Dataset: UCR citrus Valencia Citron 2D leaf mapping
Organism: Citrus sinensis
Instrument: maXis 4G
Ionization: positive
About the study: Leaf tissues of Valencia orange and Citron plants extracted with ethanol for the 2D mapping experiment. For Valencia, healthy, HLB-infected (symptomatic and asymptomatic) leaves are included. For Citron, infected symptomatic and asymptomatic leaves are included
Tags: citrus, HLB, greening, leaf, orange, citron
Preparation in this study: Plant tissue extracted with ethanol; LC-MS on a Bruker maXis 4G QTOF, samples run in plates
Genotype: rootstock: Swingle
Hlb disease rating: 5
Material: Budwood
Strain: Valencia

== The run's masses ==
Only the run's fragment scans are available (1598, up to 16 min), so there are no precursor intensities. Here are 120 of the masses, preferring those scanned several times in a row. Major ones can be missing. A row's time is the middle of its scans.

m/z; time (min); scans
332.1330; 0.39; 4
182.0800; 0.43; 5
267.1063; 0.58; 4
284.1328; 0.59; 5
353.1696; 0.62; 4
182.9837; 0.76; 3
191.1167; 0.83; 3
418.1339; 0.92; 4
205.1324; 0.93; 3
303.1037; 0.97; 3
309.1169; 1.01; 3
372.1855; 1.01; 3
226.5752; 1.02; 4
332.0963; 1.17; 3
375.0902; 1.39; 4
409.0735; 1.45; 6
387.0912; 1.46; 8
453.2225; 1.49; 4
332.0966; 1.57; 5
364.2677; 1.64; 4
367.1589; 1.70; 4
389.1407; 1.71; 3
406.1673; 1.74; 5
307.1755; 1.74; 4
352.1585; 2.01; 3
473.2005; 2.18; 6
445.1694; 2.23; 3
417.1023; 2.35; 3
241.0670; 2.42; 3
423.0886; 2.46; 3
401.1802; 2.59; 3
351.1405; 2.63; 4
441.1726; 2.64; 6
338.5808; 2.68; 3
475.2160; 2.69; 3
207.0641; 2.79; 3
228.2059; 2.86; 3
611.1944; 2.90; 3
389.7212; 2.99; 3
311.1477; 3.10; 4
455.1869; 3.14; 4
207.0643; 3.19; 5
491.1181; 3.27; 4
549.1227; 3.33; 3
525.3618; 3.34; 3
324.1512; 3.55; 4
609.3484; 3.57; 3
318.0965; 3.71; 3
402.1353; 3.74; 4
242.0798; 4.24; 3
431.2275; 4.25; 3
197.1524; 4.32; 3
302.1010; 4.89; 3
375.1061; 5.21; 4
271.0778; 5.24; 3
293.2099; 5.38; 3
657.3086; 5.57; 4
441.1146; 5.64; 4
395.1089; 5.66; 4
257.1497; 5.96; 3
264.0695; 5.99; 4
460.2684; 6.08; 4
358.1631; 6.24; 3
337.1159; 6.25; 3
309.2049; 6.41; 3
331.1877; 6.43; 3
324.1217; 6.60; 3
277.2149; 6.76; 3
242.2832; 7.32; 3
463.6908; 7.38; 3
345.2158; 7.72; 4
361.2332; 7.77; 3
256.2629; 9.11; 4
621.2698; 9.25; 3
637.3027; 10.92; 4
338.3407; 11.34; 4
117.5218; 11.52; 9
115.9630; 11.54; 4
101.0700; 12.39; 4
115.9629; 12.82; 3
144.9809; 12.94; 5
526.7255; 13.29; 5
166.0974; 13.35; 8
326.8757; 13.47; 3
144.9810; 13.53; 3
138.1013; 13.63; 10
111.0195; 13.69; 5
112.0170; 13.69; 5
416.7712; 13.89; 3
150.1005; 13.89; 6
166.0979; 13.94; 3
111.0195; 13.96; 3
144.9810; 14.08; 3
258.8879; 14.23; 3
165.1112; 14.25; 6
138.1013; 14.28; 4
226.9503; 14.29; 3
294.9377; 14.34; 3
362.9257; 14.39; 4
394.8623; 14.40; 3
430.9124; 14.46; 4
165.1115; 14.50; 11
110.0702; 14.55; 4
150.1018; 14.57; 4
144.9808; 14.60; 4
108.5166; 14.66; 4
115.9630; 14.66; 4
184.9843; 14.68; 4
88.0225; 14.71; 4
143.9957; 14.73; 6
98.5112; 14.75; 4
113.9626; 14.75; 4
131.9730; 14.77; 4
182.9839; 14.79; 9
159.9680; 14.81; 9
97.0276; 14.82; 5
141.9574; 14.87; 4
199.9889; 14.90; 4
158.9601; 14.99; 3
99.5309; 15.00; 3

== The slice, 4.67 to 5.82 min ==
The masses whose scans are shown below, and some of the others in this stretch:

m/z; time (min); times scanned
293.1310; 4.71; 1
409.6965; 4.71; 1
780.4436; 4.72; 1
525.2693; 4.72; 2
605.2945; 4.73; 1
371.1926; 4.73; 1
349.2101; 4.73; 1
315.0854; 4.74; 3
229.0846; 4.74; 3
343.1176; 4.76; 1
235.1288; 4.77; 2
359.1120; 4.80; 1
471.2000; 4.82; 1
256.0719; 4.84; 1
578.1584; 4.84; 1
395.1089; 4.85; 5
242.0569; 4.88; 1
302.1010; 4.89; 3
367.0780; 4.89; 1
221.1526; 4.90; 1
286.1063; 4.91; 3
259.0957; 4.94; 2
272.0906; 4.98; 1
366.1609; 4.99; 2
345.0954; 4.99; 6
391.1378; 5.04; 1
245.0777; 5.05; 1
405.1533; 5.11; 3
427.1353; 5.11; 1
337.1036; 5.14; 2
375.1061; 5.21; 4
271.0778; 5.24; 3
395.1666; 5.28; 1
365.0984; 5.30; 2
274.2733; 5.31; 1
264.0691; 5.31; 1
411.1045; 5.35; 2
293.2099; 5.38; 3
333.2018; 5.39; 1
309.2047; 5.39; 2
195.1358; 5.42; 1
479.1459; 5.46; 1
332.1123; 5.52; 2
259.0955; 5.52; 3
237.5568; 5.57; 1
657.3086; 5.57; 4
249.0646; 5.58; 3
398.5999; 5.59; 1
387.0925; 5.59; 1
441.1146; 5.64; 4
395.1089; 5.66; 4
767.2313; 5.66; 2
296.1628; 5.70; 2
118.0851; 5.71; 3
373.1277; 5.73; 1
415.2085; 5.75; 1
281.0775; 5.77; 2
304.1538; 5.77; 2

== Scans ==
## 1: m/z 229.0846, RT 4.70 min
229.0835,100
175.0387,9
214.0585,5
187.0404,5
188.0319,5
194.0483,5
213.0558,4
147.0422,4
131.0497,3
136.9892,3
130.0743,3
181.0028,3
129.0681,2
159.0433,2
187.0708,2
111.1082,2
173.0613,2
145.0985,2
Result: Composition C14H13O3+; not identified further.

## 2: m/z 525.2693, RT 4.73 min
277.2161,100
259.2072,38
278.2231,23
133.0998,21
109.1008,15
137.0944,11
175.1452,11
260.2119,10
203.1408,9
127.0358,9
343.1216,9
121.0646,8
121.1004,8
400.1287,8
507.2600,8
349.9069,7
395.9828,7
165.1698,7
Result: Small ions: 121.1004 C9H13+, 109.1008 C8H13+. Formula: undetermined. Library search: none.

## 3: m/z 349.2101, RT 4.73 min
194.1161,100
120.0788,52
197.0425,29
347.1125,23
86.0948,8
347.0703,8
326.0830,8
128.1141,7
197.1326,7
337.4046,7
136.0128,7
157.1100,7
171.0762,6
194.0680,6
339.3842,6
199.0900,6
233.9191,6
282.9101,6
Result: Likely formula C19H28N2O4 ([M+H]+, ion C19H29N2O4+). Class: Carboxylic acids and derivatives. This scan alone may not settle the call.
Structure candidates for C19H28N2O4 [M+H]+, most likely first: CCOC(=O)C(Cc1ccccc1)NC(=O)C(CC(C)C)NC(C)=O (in silico) 0.18; CCOC(=O)C(Cc1ccccc1)NC(=O)C(NC(C)=O)C(C)CC 0.07; none of these 0.75

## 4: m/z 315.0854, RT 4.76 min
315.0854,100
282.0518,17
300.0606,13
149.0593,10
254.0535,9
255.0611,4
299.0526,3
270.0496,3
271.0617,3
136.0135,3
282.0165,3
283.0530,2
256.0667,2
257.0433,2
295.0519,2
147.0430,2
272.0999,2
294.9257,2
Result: Likely formula C17H14O6 ([M+H]+, ion C17H15O6+).

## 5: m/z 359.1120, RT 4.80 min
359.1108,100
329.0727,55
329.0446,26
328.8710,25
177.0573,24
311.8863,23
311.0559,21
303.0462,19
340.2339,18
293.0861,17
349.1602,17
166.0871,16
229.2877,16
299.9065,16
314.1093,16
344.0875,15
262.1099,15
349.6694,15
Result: Losses from the precursor: C4H8 to 303.0462. Formula: undetermined. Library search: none.

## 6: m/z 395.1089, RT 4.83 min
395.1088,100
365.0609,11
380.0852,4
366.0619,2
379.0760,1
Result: Likely Tangeritin, COc1ccc(-c2cc(=O)c3c(OC)c(OC)c(OC)c(OC)c3o2)cc1 or a close isomer (C20H20O7, [M+Na]+). Class: Flavonoids.
Structure candidates for C20H20O7 [M+Na]+, most likely first: Tangeritin, COc1ccc(-c2cc(=O)c3c(OC)c(OC)c(OC)c(OC)c3o2)cc1 0.43; 5,6,7,8-tetramethoxy-2-(2-methoxyphenyl)chromen-4-one, COc1ccccc1-c1cc(=O)c2c(OC)c(OC)c(OC)c(OC)c2o1 0.05; Sinensetin, COc1ccc(-c2cc(=O)c3c(OC)c(OC)c(OC)cc3o2)cc1OC 0.04; none of these 0.48

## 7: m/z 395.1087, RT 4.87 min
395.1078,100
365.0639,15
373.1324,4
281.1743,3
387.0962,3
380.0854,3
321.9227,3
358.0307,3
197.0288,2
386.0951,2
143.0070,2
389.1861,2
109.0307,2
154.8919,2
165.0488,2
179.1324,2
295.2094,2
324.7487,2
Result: Ion formula probably C20H20NaO7+.

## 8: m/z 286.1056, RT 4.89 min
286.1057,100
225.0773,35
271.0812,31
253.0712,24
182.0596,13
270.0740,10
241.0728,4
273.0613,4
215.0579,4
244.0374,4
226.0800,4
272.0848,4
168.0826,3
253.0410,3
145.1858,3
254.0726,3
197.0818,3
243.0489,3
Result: Likely formula C16H15NO4 ([M+H]+, ion C16H16NO4+).
Structure candidates for C16H15NO4 [M+H]+, most likely first: Arborinine, COc1cc2c(c(O)c1OC)c(=O)c1ccccc1n2C 0.12; 2-hydroxy-1,3-dimethoxy-10-methylacridin-9-one, COc1cc2c(c(OC)c1O)c(=O)c1ccccc1n2C 0.03; none of these 0.85

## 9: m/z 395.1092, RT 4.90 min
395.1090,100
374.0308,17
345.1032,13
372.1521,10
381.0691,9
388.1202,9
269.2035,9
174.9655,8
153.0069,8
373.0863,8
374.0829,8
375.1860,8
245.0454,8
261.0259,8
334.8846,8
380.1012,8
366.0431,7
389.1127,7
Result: Ion formula probably C20H20NaO7+. This scan alone may not settle the call.

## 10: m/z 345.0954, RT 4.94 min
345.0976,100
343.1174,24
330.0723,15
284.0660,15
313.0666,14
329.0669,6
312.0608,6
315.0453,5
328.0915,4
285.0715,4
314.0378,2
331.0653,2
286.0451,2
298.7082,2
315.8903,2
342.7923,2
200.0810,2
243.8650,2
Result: Losses from the precursor: CH4O to 313.0666. Composition C18H17O7+; not identified further. Class: Flavonoids.

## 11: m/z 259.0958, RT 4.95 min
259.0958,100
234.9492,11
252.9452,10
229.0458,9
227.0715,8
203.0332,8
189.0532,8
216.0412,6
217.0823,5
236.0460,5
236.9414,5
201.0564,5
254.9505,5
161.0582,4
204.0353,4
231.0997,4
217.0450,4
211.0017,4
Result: Losses from the precursor: CO to 231.0997, C4H8 to 203.0332. Ion formula probably C15H15O4+.

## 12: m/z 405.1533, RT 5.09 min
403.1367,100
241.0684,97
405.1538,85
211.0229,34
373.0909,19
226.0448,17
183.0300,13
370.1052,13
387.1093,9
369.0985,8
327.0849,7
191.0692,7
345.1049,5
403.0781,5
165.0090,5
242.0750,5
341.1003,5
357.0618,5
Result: Likely formula C21H24O8 ([M+H]+, ion C21H25O8+).
Structure candidates for C21H24O8 [M+H]+, most likely first: Citromitin, COc1ccc(C2CC(=O)c3c(OC)c(OC)c(OC)c(OC)c3O2)cc1OC 0.41; COc1c(C)cc(C2CC(=O)c3c(OC)c(OC)c(OC)c(OC)c3O2)cc1O 0.05; COc1ccc(C=CC(=O)c2c(O)c(OC)c(OC)c(OC)c2OC)cc1OC 0.05; none of these 0.49

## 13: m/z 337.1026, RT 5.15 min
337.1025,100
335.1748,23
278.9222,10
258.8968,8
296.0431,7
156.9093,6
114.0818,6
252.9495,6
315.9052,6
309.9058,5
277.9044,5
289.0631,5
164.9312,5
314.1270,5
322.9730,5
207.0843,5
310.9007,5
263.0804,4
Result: Ion formula probably C18H18NaO5+. This ion alone may not settle the call.

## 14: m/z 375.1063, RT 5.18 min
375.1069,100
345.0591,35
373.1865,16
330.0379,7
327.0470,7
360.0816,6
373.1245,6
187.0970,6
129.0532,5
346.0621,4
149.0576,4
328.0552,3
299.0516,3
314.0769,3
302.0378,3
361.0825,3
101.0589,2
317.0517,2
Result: [M+H]+ of C19H18O8; a weak lead is Gardenin D, COc1ccc(-c2cc(=O)c3c(O)c(OC)c(OC)c(OC)c3o2)cc1O or something close to it. Class: Flavonoids.

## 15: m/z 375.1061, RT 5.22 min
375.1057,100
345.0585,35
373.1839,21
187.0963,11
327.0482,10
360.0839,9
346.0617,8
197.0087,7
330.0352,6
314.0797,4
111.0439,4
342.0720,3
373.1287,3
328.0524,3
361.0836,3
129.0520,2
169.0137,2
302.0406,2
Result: [M+H]+ of C19H18O8; a weak lead is Gardenin D, COc1ccc(-c2cc(=O)c3c(O)c(OC)c(OC)c(OC)c3o2)cc1O or something close to it. Class: Flavonoids.

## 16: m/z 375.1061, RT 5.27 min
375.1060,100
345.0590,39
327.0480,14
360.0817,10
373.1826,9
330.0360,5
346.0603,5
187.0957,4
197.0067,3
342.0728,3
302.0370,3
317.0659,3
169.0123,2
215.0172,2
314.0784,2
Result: [M+H]+ of C19H18O8; a weak lead is Gardenin D, COc1ccc(-c2cc(=O)c3c(O)c(OC)c(OC)c(OC)c3o2)cc1O or something close to it. Class: Flavonoids.

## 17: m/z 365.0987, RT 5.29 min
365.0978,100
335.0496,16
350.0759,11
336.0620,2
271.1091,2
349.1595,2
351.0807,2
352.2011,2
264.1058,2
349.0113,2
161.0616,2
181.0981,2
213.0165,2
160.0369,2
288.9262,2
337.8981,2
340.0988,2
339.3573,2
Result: Likely formula C19H18O6 ([M+Na]+, ion C19H18NaO6+).

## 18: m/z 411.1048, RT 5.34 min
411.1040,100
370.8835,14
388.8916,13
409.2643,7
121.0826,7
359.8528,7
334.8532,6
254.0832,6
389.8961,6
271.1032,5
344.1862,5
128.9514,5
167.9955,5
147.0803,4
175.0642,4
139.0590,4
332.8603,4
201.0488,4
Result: Composition C20H20NaO8+; not identified further. This ion alone may not settle the call.

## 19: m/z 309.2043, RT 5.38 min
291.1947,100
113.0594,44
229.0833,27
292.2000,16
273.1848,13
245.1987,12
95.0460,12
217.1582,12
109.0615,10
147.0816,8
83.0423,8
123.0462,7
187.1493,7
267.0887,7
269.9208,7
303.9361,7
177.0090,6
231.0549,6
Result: Losses from the precursor: H2O to 291.1947. Ion formula probably C18H29O4+.

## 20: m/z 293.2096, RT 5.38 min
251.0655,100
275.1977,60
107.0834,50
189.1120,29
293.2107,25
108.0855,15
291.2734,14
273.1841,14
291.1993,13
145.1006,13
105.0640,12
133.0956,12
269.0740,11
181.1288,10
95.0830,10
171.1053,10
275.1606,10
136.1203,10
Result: Losses from the precursor: H2O to 275.1977. Ion formula probably C18H29O3+. Much of the strong signal is not assigned to this ion.

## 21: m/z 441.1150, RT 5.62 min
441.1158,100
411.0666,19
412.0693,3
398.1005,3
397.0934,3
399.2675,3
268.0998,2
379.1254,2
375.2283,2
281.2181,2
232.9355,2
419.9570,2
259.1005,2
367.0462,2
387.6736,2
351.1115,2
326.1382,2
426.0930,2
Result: Ion formula probably C21H22NaO9+. This scan alone may not settle the call.

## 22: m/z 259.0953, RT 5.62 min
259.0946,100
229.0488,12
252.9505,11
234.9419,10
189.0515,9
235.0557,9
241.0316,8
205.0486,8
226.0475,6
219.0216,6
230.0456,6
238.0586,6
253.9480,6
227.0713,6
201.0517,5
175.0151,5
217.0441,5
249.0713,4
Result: Ion formula probably C15H15O4+.

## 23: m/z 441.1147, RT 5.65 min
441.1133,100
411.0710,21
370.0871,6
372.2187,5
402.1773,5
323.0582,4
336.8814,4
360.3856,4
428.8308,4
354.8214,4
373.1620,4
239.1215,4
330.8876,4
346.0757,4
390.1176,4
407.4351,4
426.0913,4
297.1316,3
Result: Ion formula probably C21H22NaO9+. This scan alone may not settle the call.

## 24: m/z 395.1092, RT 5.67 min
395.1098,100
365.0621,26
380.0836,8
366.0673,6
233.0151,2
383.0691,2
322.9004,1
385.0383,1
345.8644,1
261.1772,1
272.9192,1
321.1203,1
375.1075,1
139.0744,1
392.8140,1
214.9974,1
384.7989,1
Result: Likely formula C20H20O7 ([M+Na]+, ion C20H20NaO7+). Class: Flavonoids.

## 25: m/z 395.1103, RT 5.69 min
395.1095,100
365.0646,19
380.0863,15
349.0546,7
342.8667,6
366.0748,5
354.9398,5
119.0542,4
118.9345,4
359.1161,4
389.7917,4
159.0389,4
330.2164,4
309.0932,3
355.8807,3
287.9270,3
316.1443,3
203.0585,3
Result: Composition C20H20NaO7+; not identified further. This scan alone may not settle the call.

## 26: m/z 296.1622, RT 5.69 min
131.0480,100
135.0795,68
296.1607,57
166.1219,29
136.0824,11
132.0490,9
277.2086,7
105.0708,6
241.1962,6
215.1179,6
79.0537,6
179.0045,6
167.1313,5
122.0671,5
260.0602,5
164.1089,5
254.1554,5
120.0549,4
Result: Likely formula C19H21NO2 ([M+H]+, ion C19H22NO2+). This scan alone may not settle the call.
Structure candidates for C19H21NO2 [M+H]+, most likely first: Herclavine, COc1ccc(CCN(C)C(=O)C=Cc2ccccc2)cc1 0.39; COc1ccccc1C(C)N(C)C(=O)C=Cc1ccccc1 0.05; none of these 0.56

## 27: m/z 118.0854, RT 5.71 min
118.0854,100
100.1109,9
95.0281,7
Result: Ion formula probably C5H12NO2+. This scan alone may not settle the call.

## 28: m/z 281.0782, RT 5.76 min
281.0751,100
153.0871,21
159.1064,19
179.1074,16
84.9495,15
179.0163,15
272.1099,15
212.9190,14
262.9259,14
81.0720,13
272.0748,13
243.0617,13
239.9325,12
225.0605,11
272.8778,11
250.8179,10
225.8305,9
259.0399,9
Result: Ion formula probably C15H14NaO4+. This scan alone may not settle the call. Much of the strong signal is not assigned to this ion.

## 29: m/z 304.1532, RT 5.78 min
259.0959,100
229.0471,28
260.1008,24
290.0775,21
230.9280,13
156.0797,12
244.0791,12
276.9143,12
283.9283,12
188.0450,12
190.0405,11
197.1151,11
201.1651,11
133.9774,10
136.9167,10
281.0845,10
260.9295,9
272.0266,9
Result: Losses from the precursor: C2H7N to 259.0959. Ion formula probably C17H22NO4+.

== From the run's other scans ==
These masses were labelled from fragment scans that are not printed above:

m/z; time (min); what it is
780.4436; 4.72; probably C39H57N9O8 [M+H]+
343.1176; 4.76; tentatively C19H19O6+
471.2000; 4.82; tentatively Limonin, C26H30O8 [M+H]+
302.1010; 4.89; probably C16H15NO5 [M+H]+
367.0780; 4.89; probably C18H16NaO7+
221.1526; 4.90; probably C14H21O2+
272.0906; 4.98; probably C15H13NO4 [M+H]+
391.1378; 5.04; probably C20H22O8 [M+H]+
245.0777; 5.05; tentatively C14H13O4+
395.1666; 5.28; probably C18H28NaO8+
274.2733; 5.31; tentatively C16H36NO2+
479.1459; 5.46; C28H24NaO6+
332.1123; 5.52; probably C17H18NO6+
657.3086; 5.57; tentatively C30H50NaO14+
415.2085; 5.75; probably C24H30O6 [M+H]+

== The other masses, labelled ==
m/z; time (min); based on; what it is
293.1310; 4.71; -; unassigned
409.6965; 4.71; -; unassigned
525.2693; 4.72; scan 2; unassigned
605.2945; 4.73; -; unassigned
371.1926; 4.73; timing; probably [M+Na]+ of the molecule that gives 349.2101 (C19H28N2O4)
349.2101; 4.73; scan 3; probably C19H28N2O4 [M+H]+
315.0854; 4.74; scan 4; probably C17H14O6 [M+H]+
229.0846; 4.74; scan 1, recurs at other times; probably C14H13O3+ (perhaps background, or a peak's tail)
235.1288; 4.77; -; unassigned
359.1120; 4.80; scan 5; unassigned
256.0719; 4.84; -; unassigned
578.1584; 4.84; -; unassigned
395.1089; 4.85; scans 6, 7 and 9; likely Tangeritin or an isomer, C20H20O7 [M+Na]+
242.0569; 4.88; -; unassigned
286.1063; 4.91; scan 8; probably C16H15NO4 [M+H]+
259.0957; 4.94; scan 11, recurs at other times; tentatively C15H15O4+ (perhaps background, or a peak's tail)
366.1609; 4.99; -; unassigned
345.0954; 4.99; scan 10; C18H17O7+
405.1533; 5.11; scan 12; probably C21H24O8 [M+H]+
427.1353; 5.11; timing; probably [M+Na]+ of the molecule that gives 405.1533 (C21H24O8)
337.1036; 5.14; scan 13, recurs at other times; tentatively C18H18NaO5+ (perhaps background, or a peak's tail)
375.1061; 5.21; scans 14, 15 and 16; tentatively Gardenin D or an isomer, C19H18O8 [M+H]+
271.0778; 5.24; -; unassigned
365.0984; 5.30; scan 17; probably C19H18O6 [M+Na]+
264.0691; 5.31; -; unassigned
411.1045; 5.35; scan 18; probably C20H20NaO8+
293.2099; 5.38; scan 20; tentatively C18H29O3+ (the spectrum may be mixed)
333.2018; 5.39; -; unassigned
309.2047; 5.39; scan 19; tentatively C18H29O4+
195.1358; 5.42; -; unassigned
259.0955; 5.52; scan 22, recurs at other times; tentatively C15H15O4+ (perhaps background, or a peak's tail)
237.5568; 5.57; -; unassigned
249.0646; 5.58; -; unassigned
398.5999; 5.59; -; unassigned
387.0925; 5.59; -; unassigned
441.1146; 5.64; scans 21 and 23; tentatively C21H22NaO9+
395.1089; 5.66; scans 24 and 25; probably C20H20O7 [M+Na]+
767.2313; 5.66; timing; probably [2M+Na]+ of the molecule that gives 395.1089 (C20H20O7)
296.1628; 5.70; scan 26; probably C19H21NO2 [M+H]+
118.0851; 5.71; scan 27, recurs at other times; tentatively C5H12NO2+ (perhaps background, or a peak's tail)
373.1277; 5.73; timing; probably [M+H]+ of the molecule that gives 395.1089 (C20H20O7)
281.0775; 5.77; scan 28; tentatively C15H14NaO4+ (the spectrum may be mixed)
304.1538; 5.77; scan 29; tentatively C17H22NO4+

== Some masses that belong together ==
- At 4.73 min, 2 masses probably come from one molecule, C19H28N2O4: 349.2101 [M+H]+ and 371.1926 [M+Na]+.
- At 5.11 min, 2 masses probably come from one molecule, C21H24O8: 405.1533 [M+H]+ and 427.1353 [M+Na]+.
- At 5.66 min, 3 masses probably come from one molecule, C20H20O7: 395.1089 [M+Na]+, 373.1277 [M+H]+ and 767.2313 [2M+Na]+.